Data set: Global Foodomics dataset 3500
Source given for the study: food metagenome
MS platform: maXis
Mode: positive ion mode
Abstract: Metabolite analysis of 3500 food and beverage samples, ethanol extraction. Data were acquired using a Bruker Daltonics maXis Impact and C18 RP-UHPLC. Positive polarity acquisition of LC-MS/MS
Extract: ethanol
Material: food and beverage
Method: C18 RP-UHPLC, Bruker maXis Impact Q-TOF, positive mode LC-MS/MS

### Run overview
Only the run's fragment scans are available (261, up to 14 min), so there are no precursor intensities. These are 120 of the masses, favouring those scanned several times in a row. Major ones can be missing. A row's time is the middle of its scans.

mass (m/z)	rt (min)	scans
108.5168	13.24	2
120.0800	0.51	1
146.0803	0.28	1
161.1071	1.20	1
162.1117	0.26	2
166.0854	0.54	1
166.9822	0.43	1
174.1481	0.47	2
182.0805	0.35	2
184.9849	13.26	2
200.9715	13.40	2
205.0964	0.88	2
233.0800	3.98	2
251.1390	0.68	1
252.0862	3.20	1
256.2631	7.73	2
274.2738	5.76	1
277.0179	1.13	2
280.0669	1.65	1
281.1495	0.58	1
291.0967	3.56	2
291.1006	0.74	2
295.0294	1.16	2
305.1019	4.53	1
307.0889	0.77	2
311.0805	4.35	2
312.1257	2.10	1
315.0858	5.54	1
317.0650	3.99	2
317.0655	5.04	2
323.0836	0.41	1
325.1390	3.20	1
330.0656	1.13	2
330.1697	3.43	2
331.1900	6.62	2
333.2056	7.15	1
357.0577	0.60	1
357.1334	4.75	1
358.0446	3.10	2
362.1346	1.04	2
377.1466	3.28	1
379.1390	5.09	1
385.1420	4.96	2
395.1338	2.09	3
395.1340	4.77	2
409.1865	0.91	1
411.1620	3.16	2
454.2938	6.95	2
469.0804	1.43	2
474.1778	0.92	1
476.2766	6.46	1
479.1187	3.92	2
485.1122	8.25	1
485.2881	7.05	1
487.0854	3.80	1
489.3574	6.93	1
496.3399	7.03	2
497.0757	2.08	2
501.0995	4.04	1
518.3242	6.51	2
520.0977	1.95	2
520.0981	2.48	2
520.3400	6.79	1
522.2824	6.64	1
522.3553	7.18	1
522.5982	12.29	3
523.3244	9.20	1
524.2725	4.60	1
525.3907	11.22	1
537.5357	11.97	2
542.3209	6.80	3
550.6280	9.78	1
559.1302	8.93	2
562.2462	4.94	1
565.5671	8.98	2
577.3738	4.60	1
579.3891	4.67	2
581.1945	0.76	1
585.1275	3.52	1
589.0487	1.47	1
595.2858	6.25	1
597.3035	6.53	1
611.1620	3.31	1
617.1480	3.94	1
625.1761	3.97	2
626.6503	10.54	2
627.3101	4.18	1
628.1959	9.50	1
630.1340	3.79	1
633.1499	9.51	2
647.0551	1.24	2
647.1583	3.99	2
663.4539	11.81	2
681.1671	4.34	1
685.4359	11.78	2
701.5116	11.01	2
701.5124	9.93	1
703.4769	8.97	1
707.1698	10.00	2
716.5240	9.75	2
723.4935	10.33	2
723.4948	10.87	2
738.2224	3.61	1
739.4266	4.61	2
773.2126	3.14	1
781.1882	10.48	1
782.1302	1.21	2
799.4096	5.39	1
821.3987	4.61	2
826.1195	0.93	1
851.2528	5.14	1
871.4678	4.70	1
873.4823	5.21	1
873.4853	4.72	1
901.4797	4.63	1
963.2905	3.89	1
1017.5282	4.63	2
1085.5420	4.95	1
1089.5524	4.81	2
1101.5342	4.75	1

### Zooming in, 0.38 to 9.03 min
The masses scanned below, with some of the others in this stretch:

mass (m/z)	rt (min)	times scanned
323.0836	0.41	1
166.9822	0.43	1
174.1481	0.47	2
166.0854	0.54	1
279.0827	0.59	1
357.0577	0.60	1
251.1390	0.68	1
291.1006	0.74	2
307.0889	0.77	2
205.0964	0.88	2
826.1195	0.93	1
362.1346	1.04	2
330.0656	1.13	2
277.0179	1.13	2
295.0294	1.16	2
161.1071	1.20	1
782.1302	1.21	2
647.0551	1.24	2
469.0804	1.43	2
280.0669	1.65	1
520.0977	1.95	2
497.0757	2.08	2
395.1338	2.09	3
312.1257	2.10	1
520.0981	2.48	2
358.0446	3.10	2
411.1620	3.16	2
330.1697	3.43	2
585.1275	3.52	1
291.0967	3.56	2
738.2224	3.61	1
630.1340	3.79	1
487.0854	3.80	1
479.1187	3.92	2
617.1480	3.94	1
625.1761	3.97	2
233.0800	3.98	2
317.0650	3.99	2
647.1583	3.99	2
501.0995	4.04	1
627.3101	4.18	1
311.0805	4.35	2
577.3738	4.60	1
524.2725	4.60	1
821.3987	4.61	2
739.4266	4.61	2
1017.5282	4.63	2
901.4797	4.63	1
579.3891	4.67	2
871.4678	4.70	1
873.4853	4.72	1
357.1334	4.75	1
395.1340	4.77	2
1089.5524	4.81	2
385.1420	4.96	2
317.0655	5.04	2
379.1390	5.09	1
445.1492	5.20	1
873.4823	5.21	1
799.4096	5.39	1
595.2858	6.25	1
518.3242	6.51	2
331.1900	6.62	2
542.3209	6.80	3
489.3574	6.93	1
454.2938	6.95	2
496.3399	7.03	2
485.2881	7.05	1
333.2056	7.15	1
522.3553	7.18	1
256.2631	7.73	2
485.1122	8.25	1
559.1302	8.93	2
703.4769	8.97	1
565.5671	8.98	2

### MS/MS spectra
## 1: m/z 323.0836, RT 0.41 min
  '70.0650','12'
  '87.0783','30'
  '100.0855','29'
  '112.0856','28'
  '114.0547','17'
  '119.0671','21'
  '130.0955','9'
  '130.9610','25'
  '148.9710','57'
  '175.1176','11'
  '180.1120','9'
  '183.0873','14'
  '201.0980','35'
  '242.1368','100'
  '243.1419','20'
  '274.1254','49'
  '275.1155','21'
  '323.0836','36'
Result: Fragments with one fitting formula: 114.0547 C5H8NO2+, 100.0855 C4H10N3+, 70.0650 C4H8N+. No formula scored well. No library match.

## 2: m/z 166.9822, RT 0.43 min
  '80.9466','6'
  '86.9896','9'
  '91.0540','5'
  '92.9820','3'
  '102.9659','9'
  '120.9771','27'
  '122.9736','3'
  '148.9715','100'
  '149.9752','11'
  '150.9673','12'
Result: Best ion formula, uncertain: C4H7O3S2+. (p = 0.64).
Peak formulas, by exact mass: 148.9715 = C4H5O2S2+ loss of H2O | 120.9771 = C3H5OS2+ loss of CH2O2 | 102.9659 = C3H3S2+ loss of CH2O2 + H2O | 86.9896 = C3H3OS+ loss of CH4O2S | 80.9466 = HOS2+ loss of C4H6O2
Candidates for C4H6O3S2 [M+H]+, with the chance of each: 0.41 Asparagusic acid syn-S-oxide, O=C(O)C1CS[S+]([O-])C1 | 0.59 not listed

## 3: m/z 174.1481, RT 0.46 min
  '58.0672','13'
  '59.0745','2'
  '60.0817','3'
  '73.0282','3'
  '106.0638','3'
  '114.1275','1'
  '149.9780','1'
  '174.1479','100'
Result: Best ion formula, uncertain: C9H20NO2+. A better scan would help confirm this.

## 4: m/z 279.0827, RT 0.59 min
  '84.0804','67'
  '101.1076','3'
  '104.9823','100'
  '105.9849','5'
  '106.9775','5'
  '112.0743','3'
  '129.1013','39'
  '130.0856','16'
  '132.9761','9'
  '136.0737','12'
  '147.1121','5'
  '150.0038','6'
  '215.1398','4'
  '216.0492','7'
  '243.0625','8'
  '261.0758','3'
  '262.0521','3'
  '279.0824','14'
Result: Candidate ion formulas, none certain: C10H19N2O3S2+ 0.48; C9H15N2O8+ 0.41. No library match.

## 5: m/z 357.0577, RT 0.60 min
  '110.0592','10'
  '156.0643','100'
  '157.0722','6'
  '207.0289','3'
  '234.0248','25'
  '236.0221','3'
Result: Candidate ion formulas, none certain: C14H17N2O5S2+ 0.16. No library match.

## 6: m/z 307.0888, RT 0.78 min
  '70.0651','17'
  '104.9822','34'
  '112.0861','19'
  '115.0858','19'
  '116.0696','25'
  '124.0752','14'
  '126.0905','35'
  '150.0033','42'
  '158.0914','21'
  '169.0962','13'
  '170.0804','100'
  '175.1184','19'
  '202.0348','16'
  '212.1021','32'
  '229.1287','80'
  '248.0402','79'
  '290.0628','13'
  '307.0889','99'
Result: [M+H]+ of C10H18N4O3S2; best candidate, uncertain: NC(N)=NCCCC(NC(=O)C1CSSC1)C(=O)O. (p = 0.51). Class: Carboxylic acids and derivatives.
Peak formulas, by exact mass: 307.0889 = C10H19N4O3S2+ (precursor) | 290.0628 = C10H16N3O3S2+ loss of NH3 | 248.0402 = C9H14NO3S2+ loss of CH5N3 | 229.1287 = C9H17N4O3+ loss of CH2S2 | 212.1021 = C9H14N3O3+ loss of CH5NS2 | 202.0348 = C8H12NOS2+ | 175.1184 = C6H15N4O2+ | 170.0804 = C8H12NO3+ | 169.0962 = C8H13N2O2+ | 158.0914 = C6H12N3O2+ | 150.0033 = C4H8NOS2+ | 126.0905 = C7H12NO+ | 124.0752 = C7H10NO+ | 116.0696 = C5H10NO2+ | 115.0858 = C5H11N2O+ | 112.0861 = C5H10N3+ | 104.9822 = C3H5S2+ | 70.0651 = C4H8N+
Candidates for C10H18N4O3S2 [M+H]+, with the chance of each: 0.51 NC(N)=NCCCC(NC(=O)C1CSSC1)C(=O)O | 0.49 not listed

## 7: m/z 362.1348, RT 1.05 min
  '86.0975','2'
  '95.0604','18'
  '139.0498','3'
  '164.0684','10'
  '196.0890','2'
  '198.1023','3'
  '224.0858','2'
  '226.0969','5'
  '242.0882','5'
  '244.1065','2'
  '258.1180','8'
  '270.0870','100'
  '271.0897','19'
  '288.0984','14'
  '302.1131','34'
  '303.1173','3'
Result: C17H20N3O6+; most likely C17H19N3O6 as [M+H]+. No structure assigned. (p = 0.87).
Peak formulas, by exact mass: 302.1131 = C15H16N3O4+ loss of C2H4O2 | 270.0870 = C14H12N3O3+ loss of C3H8O3 | 226.0969 = C13H12N3O+ | 95.0604 = C5H7N2+
Candidates for C17H19N3O6 [M+H]+, with the chance of each: 0.18 CON=C(C)c1cccc(Oc2nc(OC)cc(OC)n2)c1C(=O)OC | 0.03 COC(=O)CC1(C(=O)OC)NC(c2cccnc2)C2C(=O)N(C)C(=O)C21 | 0.79 not listed

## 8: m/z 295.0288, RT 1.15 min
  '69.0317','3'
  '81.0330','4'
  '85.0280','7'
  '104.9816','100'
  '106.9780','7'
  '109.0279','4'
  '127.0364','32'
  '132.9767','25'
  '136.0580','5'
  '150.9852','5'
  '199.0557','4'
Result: Best ion formula, uncertain: C10H15O6S2+. A better scan would help confirm this. (p = 0.83).
Peak formulas, by exact mass: 132.9767 = C4H5OS2+ | 109.0279 = C6H5O2+ | 106.9780 = C2H3O3S+ | 85.0280 = C4H5O2+ | 81.0330 = C5H5O+

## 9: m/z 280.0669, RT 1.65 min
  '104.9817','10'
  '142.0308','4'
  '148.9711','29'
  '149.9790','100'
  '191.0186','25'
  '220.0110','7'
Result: Best ion formula, uncertain: C10H18NO4S2+. (p = 0.71).
Peak formulas, by exact mass: 191.0186 = C7H11O2S2+ loss of C3H7NO2 | 148.9711 = C4H5O2S2+ | 142.0308 = C6H8NOS+ | 104.9817 = C3H5S2+

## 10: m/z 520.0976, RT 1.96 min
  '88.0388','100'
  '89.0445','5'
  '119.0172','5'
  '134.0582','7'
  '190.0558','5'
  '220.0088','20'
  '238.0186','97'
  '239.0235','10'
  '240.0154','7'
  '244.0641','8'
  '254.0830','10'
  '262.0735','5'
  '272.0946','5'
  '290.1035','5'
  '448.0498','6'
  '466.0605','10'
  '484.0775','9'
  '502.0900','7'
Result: Fragments with one fitting formula: 88.0388 C3H6NO2+. Candidate ion formulas, none certain: C15H27N3O13PS+ 0.14. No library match.

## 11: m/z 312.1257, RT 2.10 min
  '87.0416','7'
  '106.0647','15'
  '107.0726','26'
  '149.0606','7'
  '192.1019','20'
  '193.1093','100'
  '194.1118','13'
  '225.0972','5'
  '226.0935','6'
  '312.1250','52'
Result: Fragments with one fitting formula: 106.0647 C7H8N+. Candidate ion formulas, none certain: C15H22NO4S+ 0.37. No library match.

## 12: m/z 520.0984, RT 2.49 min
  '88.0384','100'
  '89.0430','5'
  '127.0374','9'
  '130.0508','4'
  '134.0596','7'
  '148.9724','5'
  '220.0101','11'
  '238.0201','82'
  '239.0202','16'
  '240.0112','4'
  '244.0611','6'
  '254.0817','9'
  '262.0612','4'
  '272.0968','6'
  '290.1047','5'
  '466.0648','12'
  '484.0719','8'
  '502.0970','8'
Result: Precursor loses 3 H2O to 466.0648. Fragments with one fitting formula: 88.0384 C3H6NO2+. No formula scored well. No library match.

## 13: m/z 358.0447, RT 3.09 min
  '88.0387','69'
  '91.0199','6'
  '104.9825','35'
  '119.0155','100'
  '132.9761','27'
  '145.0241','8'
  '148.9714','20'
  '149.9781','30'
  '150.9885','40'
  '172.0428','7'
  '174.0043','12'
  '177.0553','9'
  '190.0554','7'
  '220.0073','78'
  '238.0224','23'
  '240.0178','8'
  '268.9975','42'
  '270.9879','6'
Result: Fragments with one fitting formula: 88.0387 C3H6NO2+. No formula scored well. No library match.

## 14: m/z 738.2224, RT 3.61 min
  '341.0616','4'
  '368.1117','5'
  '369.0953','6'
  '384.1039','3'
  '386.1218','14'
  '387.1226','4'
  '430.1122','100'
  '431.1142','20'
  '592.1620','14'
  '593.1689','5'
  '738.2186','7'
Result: C33H40NO18+; most likely C33H39NO18 as [M+H]+. No structure assigned. (p = 0.75).
Peak formulas, by exact mass: 738.2186 = C33H40NO18+ (precursor) | 593.1689 = C24H33O17+ | 592.1620 = C27H30NO14+ | 430.1122 = C21H20NO9+ | 386.1218 = C20H20NO7+ | 369.0953 = C20H17O7+ | 368.1117 = C20H18NO6+ | 341.0616 = C18H13O7+

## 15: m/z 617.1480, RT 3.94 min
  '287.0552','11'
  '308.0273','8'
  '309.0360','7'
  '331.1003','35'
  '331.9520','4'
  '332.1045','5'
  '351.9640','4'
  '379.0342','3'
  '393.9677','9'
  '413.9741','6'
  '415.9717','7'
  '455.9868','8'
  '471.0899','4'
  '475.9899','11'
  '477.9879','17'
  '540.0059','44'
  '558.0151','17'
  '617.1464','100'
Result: Composition C27H30NaO15+; not identified further.

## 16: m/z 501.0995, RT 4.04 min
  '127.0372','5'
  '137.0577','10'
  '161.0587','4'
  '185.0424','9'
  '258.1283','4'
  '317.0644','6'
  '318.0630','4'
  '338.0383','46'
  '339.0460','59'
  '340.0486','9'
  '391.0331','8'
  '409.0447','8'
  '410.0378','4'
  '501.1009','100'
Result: C22H22NaO12+; most likely C22H22O12 as [M+Na]+. No structure assigned. (p = 0.97). Class: Flavonoids.
Peak formulas, by exact mass: 501.1009 = C22H22NaO12+ (precursor) | 339.0460 = C16H12NaO7+ | 338.0383 = C16H11NaO7+• | 317.0644 = C16H13O7+ | 161.0587 = C10H9O2+ | 137.0577 = C6H10NaO2+ | 127.0372 = C6H7O3+
Candidates for C22H22O12 [M+Na]+, with the chance of each: 0.22 Rhamnetin 3-galactoside, COc1cc(O)c2c(=O)c(OC3OC(CO)C(O)C(O)C3O)c(-c3ccc(O)c(O)c3)oc2c1 | 0.20 Isorhamnetin-3-O-glucoside, COc1cc(-c2oc3cc(O)cc(O)c3c(=O)c2OC2OC(CO)C(O)C(O)C2O)ccc1O | 0.58 not listed

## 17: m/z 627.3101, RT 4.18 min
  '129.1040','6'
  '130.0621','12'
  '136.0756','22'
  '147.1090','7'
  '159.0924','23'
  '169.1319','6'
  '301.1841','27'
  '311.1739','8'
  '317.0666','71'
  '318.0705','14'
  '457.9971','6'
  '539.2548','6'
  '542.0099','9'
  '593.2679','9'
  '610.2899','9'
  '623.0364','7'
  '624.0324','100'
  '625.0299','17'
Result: Fragments with one fitting formula: 136.0756 C8H10NO+. Possible markers: 136.0756 (tyrosine immonium). No formula scored well. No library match.

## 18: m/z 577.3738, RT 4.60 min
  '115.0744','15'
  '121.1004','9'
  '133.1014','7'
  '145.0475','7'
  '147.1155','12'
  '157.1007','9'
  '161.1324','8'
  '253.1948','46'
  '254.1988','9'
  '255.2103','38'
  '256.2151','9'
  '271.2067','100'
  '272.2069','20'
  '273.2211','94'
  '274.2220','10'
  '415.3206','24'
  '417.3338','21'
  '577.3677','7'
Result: Composition C33H53O8+; not identified further. (p = 0.95).
Peak formulas, by exact mass: 577.3677 = C33H53O8+ (precursor) | 417.3338 = C27H45O3+ | 415.3206 = C27H43O3+ | 273.2211 = C19H29O+ | 255.2103 = C19H27+ | 253.1948 = C19H25+ | 161.1324 = C12H17+ | 157.1007 = C12H13+ | 147.1155 = C11H15+ | 133.1014 = C10H13+ | 121.1004 = C9H13+ | 115.0744 = C6H11O2+

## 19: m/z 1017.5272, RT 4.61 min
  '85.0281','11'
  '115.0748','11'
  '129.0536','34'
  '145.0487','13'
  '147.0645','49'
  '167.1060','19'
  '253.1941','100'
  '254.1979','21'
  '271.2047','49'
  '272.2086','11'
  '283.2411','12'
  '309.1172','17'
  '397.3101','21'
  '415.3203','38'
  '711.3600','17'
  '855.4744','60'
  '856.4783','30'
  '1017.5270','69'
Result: [M+H-H2O]+ of C50H82O22; a weak lead is Parisaponin I, CC(CCC1(O)OC2CC3C4CC=C5CC(OC6OC(CO)C(OC7OC(CO)C(O)C7O)C(O)C6OC6OC(C)C(O)C(O)C6O)CCC5(C)C4CCC3(C)C2C1C)COC1OC(CO)C(O)C(O)C1O or something close to it. (p = 0.52). Class: Steroids and steroid derivatives.
Peak formulas, by exact mass: 1017.5270 = C50H81O21+ (precursor) | 415.3203 = C27H43O3+ | 397.3101 = C27H41O2+ | 309.1172 = C12H21O9+ | 283.2411 = C21H31+ | 271.2047 = C19H27O+ | 253.1941 = C19H25+ | 167.1060 = C10H15O2+ | 147.0645 = C6H11O4+ | 145.0487 = C6H9O4+ | 129.0536 = C6H9O3+ | 115.0748 = C6H11O2+ | 85.0281 = C4H5O2+

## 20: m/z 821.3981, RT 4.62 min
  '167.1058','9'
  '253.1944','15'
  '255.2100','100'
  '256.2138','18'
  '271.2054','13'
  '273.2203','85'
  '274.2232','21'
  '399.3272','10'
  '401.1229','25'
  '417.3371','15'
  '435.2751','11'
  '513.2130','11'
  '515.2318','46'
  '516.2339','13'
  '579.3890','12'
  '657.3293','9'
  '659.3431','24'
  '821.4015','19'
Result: C39H65O16S+; most likely C39H64O16S as [M+H]+. No structure assigned. (p = 0.81).
Peak formulas, by exact mass: 821.4015 = C39H65O16S+ (precursor) | 659.3431 = C33H55O11S+ | 399.3272 = C24H47O2S+ | 273.2203 = C19H29O+ | 271.2054 = C19H27O+ | 255.2100 = C19H27+ | 253.1944 = C19H25+ | 167.1058 = C10H15O2+

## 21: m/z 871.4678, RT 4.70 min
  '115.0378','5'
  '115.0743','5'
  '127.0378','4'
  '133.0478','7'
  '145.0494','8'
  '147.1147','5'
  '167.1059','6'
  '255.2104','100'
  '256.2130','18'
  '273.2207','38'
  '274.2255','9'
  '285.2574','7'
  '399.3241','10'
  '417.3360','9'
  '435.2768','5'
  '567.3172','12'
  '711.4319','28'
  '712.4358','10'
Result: C44H71O17+; most likely C44H70O17 as [M+H]+. No structure assigned. (p = 0.85).
Peak formulas, by exact mass: 711.4319 = C38H63O12+ | 567.3172 = C30H47O10+ | 417.3360 = C27H45O3+ | 399.3241 = C27H43O2+ | 285.2574 = C21H33+ | 273.2207 = C19H29O+ | 255.2104 = C19H27+ | 167.1059 = C10H15O2+ | 145.0494 = C6H9O4+ | 133.0478 = C5H9O4+ | 127.0378 = C6H7O3+ | 115.0743 = C6H11O2+ | 115.0378 = C5H7O3+

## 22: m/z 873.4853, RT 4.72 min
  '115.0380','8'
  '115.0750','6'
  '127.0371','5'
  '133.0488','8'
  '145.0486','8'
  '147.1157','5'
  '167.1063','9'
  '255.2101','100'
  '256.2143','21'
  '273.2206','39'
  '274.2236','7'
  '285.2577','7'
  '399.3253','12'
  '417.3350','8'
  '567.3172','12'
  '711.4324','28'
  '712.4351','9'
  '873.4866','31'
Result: C44H73O17+; most likely C44H72O17 as [M+H]+. No structure assigned. (p = 0.86).
Peak formulas, by exact mass: 873.4866 = C44H73O17+ (precursor) | 711.4324 = C38H63O12+ | 567.3172 = C30H47O10+ | 417.3350 = C27H45O3+ | 399.3253 = C27H43O2+ | 285.2577 = C21H33+ | 273.2206 = C19H29O+ | 255.2101 = C19H27+ | 167.1063 = C10H15O2+ | 147.1157 = C11H15+ | 145.0486 = C6H9O4+ | 133.0488 = C5H9O4+ | 115.0750 = C6H11O2+ | 115.0380 = C5H7O3+
Candidates for C44H72O17 [M+H]+, with the chance of each: 0.11 CC1=C(CCC(C)COC2OC(CO)C(O)C(O)C2O)OC2CC3C4CCC5CC(OC6OC(COC7OCC(O)C(O)C7O)C(O)C(O)C6O)CCC5(C)C4CCC3(C)C12 | 0.05 CC1CCC2(OC1)OC1CC3C4CCC5CC(OC6OC(COC7OCC(O)C(O)C7O)C(OC7OC(CO)C(O)C(O)C7O)C(O)C6O)CCC5(C)C4CCC3(C)C1C2C | 0.03 Capsicoside C2, CC1CCC2(OC1)OC1CC3C4CCC5CC(OC6OC(CO)C(OC7OC(CO)C(O)C(OC8OCC(O)C(O)C8O)C7O)C(O)C6O)CCC5(C)C4CCC3(C)C1C2C | 0.03 CC1CCC2(OC1)OC1CC3C4CCC5CC(OC6OC(CO)C(O)C(OC7OCC(O)C(O)C7O)C6OC6OC(CO)C(O)C(O)C6O)CCC5(C)C4CCC3(C)C1C2C | 0.78 not listed

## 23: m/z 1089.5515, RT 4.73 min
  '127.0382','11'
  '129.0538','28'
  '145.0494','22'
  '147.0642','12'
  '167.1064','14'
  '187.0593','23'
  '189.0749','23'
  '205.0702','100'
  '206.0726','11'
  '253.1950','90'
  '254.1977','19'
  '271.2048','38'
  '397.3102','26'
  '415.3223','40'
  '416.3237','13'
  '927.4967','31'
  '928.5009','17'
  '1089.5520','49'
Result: [M+H-H2O]+ of C53H86O24; a weak lead is CC(=O)OCC1OC(OC2C(O)C(CO)OC(OC3CCC4(C)C(=CCC5C4CCC4(C)C5CC5OC(O)(CCC(C)COC6OC(C)C(O)C(O)C6O)C(C)C54)C3)C2O)C(O)C(OC2OC(CO)C(O)C(O)C2O)C1O or something close to it. (p = 0.51). Class: Steroids and steroid derivatives.
Peak formulas, by exact mass: 1089.5520 = C53H85O23+ (precursor) | 397.3102 = C27H41O2+ | 271.2048 = C19H27O+ | 253.1950 = C19H25+ | 205.0702 = C8H13O6+ | 189.0749 = C8H13O5+ | 187.0593 = C8H11O5+ | 167.1064 = C10H15O2+ | 147.0642 = C6H11O4+ | 145.0494 = C6H9O4+ | 129.0538 = C6H9O3+ | 127.0382 = C6H7O3+

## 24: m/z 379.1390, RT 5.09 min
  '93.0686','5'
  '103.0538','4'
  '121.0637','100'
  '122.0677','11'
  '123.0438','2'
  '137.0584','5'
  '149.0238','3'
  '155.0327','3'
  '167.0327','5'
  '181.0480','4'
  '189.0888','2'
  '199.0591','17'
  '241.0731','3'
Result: C19H23O8+; most likely C19H22O8 as [M+H]+. No structure assigned. (p = 0.77).
Peak formulas, by exact mass: 199.0591 = C9H11O5+ | 167.0327 = C8H7O4+ | 137.0584 = C8H9O2+ | 121.0637 = C8H9O+ | 103.0538 = C8H7+ | 93.0686 = C7H9+

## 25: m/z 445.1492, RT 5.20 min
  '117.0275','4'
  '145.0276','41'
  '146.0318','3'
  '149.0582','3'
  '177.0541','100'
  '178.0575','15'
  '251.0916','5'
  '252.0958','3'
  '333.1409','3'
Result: [M+H]+ of C23H24O9; best candidate, uncertain: Diferuloyl glycerol, COc1cc(C=CC(=O)OCC(O)COC(=O)C=Cc2ccc(O)c(OC)c2)ccc1O. (p = 0.61).
Peak formulas, by exact mass: 251.0916 = C13H15O5+ | 177.0541 = C10H9O3+ | 145.0276 = C9H5O2+
Candidates for C23H24O9 [M+H]+, with the chance of each: 0.61 Diferuloyl glycerol, COc1cc(C=CC(=O)OCC(O)COC(=O)C=Cc2ccc(O)c(OC)c2)ccc1O | 0.26 1,2-diferuloyl-glycerol, COc1cc(C=CC(=O)OCC(CO)OC(=O)C=Cc2ccc(O)c(OC)c2)ccc1O | 0.13 not listed

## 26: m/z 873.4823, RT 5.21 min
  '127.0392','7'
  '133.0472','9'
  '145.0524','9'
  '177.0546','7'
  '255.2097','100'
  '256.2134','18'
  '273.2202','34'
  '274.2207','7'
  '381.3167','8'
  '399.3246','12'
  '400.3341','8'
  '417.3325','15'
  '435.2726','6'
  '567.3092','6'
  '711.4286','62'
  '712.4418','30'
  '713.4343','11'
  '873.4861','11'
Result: C44H73O17+; most likely C44H72O17 as [M+H]+. No structure assigned. (p = 0.84).
Peak formulas, by exact mass: 873.4861 = C44H73O17+ (precursor) | 711.4286 = C38H63O12+ | 435.2726 = C25H39O6+ | 417.3325 = C27H45O3+ | 399.3246 = C27H43O2+ | 273.2202 = C19H29O+ | 255.2097 = C19H27+ | 177.0546 = C10H9O3+ | 127.0392 = C6H7O3+
Candidates for C44H72O17 [M+H]+, with the chance of each: 0.11 CC1=C(CCC(C)COC2OC(CO)C(O)C(O)C2O)OC2CC3C4CCC5CC(OC6OC(COC7OCC(O)C(O)C7O)C(O)C(O)C6O)CCC5(C)C4CCC3(C)C12 | 0.05 CC1CCC2(OC1)OC1CC3C4CCC5CC(OC6OC(COC7OCC(O)C(O)C7O)C(OC7OC(CO)C(O)C(O)C7O)C(O)C6O)CCC5(C)C4CCC3(C)C1C2C | 0.03 Capsicoside C2, CC1CCC2(OC1)OC1CC3C4CCC5CC(OC6OC(CO)C(OC7OC(CO)C(O)C(OC8OCC(O)C(O)C8O)C7O)C(O)C6O)CCC5(C)C4CCC3(C)C1C2C | 0.03 CC1CCC2(OC1)OC1CC3C4CCC5CC(OC6OC(CO)C(O)C(OC7OCC(O)C(O)C7O)C6OC6OC(CO)C(O)C(O)C6O)CCC5(C)C4CCC3(C)C1C2C | 0.78 not listed

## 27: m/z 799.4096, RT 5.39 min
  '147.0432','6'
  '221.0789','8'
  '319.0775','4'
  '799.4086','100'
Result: C38H64NaO16+; most likely C38H64O16 as [M+Na]+. No structure assigned. Another ion of the same compound would help confirm this. (p = 0.86).
Peak formulas, by exact mass: 799.4086 = C38H64NaO16+ (precursor) | 147.0432 = C9H7O2+

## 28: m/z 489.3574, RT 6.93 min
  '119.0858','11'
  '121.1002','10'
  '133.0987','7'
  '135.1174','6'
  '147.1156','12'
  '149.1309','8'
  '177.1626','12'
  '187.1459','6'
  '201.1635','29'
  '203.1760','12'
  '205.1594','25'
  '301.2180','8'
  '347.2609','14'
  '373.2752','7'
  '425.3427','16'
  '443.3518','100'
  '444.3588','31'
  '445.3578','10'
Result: [M+H]+ of C30H48O5; a weak lead is Asiatic Acid, CC1CCC2(C(=O)O)CCC3(C)C(=CCC4C5(C)CC(O)C(O)C(C)(CO)C5CCC43C)C2C1C or something close to it. (p = 0.57).
Peak formulas, by exact mass: 444.3588 = C29H48O3+• | 443.3518 = C29H47O3+ loss of CH2O2 | 201.1635 = C15H21+ | 187.1459 = C14H19+ | 177.1626 = C13H21+ | 149.1309 = C11H17+ | 147.1156 = C11H15+ | 121.1002 = C9H13+ | 119.0858 = C9H11+
Candidates for C30H48O5 [M+H]+, with the chance of each: 0.18 Asiatic Acid, CC1CCC2(C(=O)O)CCC3(C)C(=CCC4C5(C)CC(O)C(O)C(C)(CO)C5CCC43C)C2C1C | 0.18 bayogenin, CC1(C)CCC2(C(=O)O)CCC3(C)C(=CCC4C5(C)CC(O)C(O)C(C)(CO)C5CCC43C)C2C1 | 0.17 euscaphic acid, CC1CCC2(C(=O)O)CCC3(C)C(=CCC4C5(C)CC(O)C(O)C(C)(C)C5CCC43C)C2C1(C)O | 0.04 CC1C(O)CC2(C(=O)O)CCC3(C)C(=CCC4C5(C)CC(O)C(O)C(C)(C)C5CCC43C)C2C1C | 0.43 not listed

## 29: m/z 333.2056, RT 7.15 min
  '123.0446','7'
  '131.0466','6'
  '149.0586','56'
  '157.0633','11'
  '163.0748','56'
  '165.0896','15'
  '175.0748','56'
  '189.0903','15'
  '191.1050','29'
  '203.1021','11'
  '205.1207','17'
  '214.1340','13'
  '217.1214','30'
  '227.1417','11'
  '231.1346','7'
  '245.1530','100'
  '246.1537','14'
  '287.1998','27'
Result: [M+H]+ of C20H28O4; best candidate, uncertain: Carnosic acid, CC(C)c1cc2c(c(O)c1O)C1(C(=O)O)CCCC(C)(C)C1CC2. (p = 0.52).
Peak formulas, by exact mass: 287.1998 = C19H27O2+ loss of CH2O2 | 245.1530 = C16H21O2+ loss of C4H8O2 | 227.1417 = C16H19O+ | 217.1214 = C14H17O2+ | 214.1340 = C15H18O+• | 205.1207 = C13H17O2+ | 191.1050 = C12H15O2+ | 189.0903 = C12H13O2+ | 175.0748 = C11H11O2+ | 165.0896 = C10H13O2+ | 163.0748 = C10H11O2+ | 157.0633 = C11H9O+ | 149.0586 = C9H9O2+ | 123.0446 = C7H7O2+
Candidates for C20H28O4 [M+H]+, with the chance of each: 0.52 Carnosic acid, CC(C)c1cc2c(c(O)c1O)C1(C(=O)O)CCCC(C)(C)C1CC2 | 0.09 CC(C)c1cc(O)c2c(c1O)CCC1C(C)(C)CCCC21C(=O)O | 0.09 CC(C)c1cc2c(c(O)c1O)C1(OC=O)CCCC(C)(C)C1CC2 | 0.30 not listed

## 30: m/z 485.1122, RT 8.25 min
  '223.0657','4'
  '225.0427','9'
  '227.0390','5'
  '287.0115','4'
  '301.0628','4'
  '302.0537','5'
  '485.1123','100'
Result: Reads as siloxane background ion. (p = 0.95)

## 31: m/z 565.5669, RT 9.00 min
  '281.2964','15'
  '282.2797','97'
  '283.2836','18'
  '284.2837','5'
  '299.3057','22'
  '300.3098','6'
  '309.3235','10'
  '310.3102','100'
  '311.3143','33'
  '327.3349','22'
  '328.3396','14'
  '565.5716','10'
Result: [M+H]+ of C36H72N2O2; a weak lead is N-[2-(hexadecanoylamino)ethyl]octadecanamide, CCCCCCCCCCCCCCCCCC(=O)NCCNC(=O)CCCCCCCCCCCCCCC or something close to it. (p = 0.52). Class: Fatty Acyls.
Peak formulas, by exact mass: 327.3349 = C20H43N2O+ | 310.3102 = C20H40NO+ | 309.3235 = C20H41N2+ | 299.3057 = C18H39N2O+ | 282.2797 = C18H36NO+
Candidates for C36H72N2O2 [M+H]+, with the chance of each: 0.43 N-[2-(hexadecanoylamino)ethyl]octadecanamide, CCCCCCCCCCCCCCCCCC(=O)NCCNC(=O)CCCCCCCCCCCCCCC | 0.57 not listed

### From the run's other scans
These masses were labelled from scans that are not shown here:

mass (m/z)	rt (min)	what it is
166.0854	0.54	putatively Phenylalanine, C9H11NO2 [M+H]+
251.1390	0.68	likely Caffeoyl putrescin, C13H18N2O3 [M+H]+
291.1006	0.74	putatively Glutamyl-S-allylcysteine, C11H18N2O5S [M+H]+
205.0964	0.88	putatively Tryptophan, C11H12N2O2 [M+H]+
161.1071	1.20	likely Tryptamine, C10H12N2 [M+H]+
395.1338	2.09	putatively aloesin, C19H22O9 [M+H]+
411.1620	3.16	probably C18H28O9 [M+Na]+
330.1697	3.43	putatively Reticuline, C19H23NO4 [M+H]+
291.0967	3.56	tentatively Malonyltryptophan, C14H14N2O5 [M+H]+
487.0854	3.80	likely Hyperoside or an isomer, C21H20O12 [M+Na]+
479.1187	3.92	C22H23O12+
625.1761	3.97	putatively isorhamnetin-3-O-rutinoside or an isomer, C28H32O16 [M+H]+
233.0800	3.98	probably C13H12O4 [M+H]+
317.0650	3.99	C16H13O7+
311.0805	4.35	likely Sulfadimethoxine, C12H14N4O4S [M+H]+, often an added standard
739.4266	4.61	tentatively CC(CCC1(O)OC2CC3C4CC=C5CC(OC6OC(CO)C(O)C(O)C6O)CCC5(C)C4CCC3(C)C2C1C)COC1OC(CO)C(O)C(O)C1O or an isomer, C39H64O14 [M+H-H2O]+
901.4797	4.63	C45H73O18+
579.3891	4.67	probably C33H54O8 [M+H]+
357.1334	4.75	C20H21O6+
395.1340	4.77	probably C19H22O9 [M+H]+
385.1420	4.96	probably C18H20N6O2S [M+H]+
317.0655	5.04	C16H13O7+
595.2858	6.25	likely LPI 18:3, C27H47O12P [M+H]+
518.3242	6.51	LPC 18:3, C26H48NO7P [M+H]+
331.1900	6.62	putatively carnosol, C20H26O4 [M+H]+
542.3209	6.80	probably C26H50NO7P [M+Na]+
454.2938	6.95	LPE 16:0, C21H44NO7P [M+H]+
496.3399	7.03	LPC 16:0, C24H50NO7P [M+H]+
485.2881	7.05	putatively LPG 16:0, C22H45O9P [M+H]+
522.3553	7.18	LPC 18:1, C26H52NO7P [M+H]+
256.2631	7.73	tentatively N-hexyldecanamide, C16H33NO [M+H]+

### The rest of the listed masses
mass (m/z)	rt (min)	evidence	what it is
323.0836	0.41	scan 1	unknown
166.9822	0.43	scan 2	tentatively C4H7O3S2+
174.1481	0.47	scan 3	tentatively C9H20NO2+
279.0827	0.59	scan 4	unknown
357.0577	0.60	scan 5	unknown
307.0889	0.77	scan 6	tentatively NC(N)=NCCCC(NC(=O)C1CSSC1)C(=O)O, C10H18N4O3S2 [M+H]+
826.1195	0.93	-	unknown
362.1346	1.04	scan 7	probably C17H19N3O6 [M+H]+
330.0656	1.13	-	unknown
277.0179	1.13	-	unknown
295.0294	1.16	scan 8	tentatively C10H15O6S2+
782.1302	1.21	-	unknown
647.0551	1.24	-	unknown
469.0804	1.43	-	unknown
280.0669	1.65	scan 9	tentatively C10H18NO4S2+
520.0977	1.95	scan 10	unknown
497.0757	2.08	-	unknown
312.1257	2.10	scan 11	unknown
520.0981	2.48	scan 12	unknown
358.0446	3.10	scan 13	unknown
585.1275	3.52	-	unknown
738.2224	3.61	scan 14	probably C33H39NO18 [M+H]+
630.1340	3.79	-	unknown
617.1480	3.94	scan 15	probably C27H30NaO15+
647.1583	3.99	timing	probably [M+Na]+ of the molecule that gives 625.1761 (putatively isorhamnetin-3-O-rutinoside or an isomer)
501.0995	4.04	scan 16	probably C22H22O12 [M+Na]+
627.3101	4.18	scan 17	unknown
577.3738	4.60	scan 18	C33H53O8+
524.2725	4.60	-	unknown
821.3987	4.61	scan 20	probably C39H64O16S [M+H]+
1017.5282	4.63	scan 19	tentatively Parisaponin I or an isomer, C50H82O22 [M+H-H2O]+
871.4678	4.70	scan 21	probably C44H70O17 [M+H]+
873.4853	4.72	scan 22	probably C44H72O17 [M+H]+
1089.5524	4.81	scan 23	tentatively CC(=O)OCC1OC(OC2C(O)C(CO)OC(OC3CCC4(C)C(=CCC5C4CCC4(C)C5CC5OC(O)(CCC(C)COC6OC(C)C(O)C(O)C6O)C(C)C54)C3)C2O)C(O)C(OC2OC(CO)C(O)C(O)C2O)C1O or an isomer, C53H86O24 [M+H-H2O]+
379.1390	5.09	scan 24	probably C19H22O8 [M+H]+
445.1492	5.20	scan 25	tentatively Diferuloyl glycerol, C23H24O9 [M+H]+
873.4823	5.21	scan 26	probably C44H72O17 [M+H]+
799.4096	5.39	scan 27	probably C38H64O16 [M+Na]+
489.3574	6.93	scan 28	tentatively Asiatic Acid or an isomer, C30H48O5 [M+H]+
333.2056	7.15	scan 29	tentatively Carnosic acid, C20H28O4 [M+H]+
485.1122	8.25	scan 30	probably a siloxane background ion
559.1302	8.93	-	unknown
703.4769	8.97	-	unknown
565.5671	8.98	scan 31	tentatively N-[2-(hexadecanoylamino)ethyl]octadecanamide or an isomer, C36H72N2O2 [M+H]+, usually a lab contaminant

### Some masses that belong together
- At 3.97 min, 2 masses probably come from one molecule, putatively isorhamnetin-3-O-rutinoside or an isomer (C28H32O16): 625.1761 [M+H]+ and 647.1583 [M+Na]+.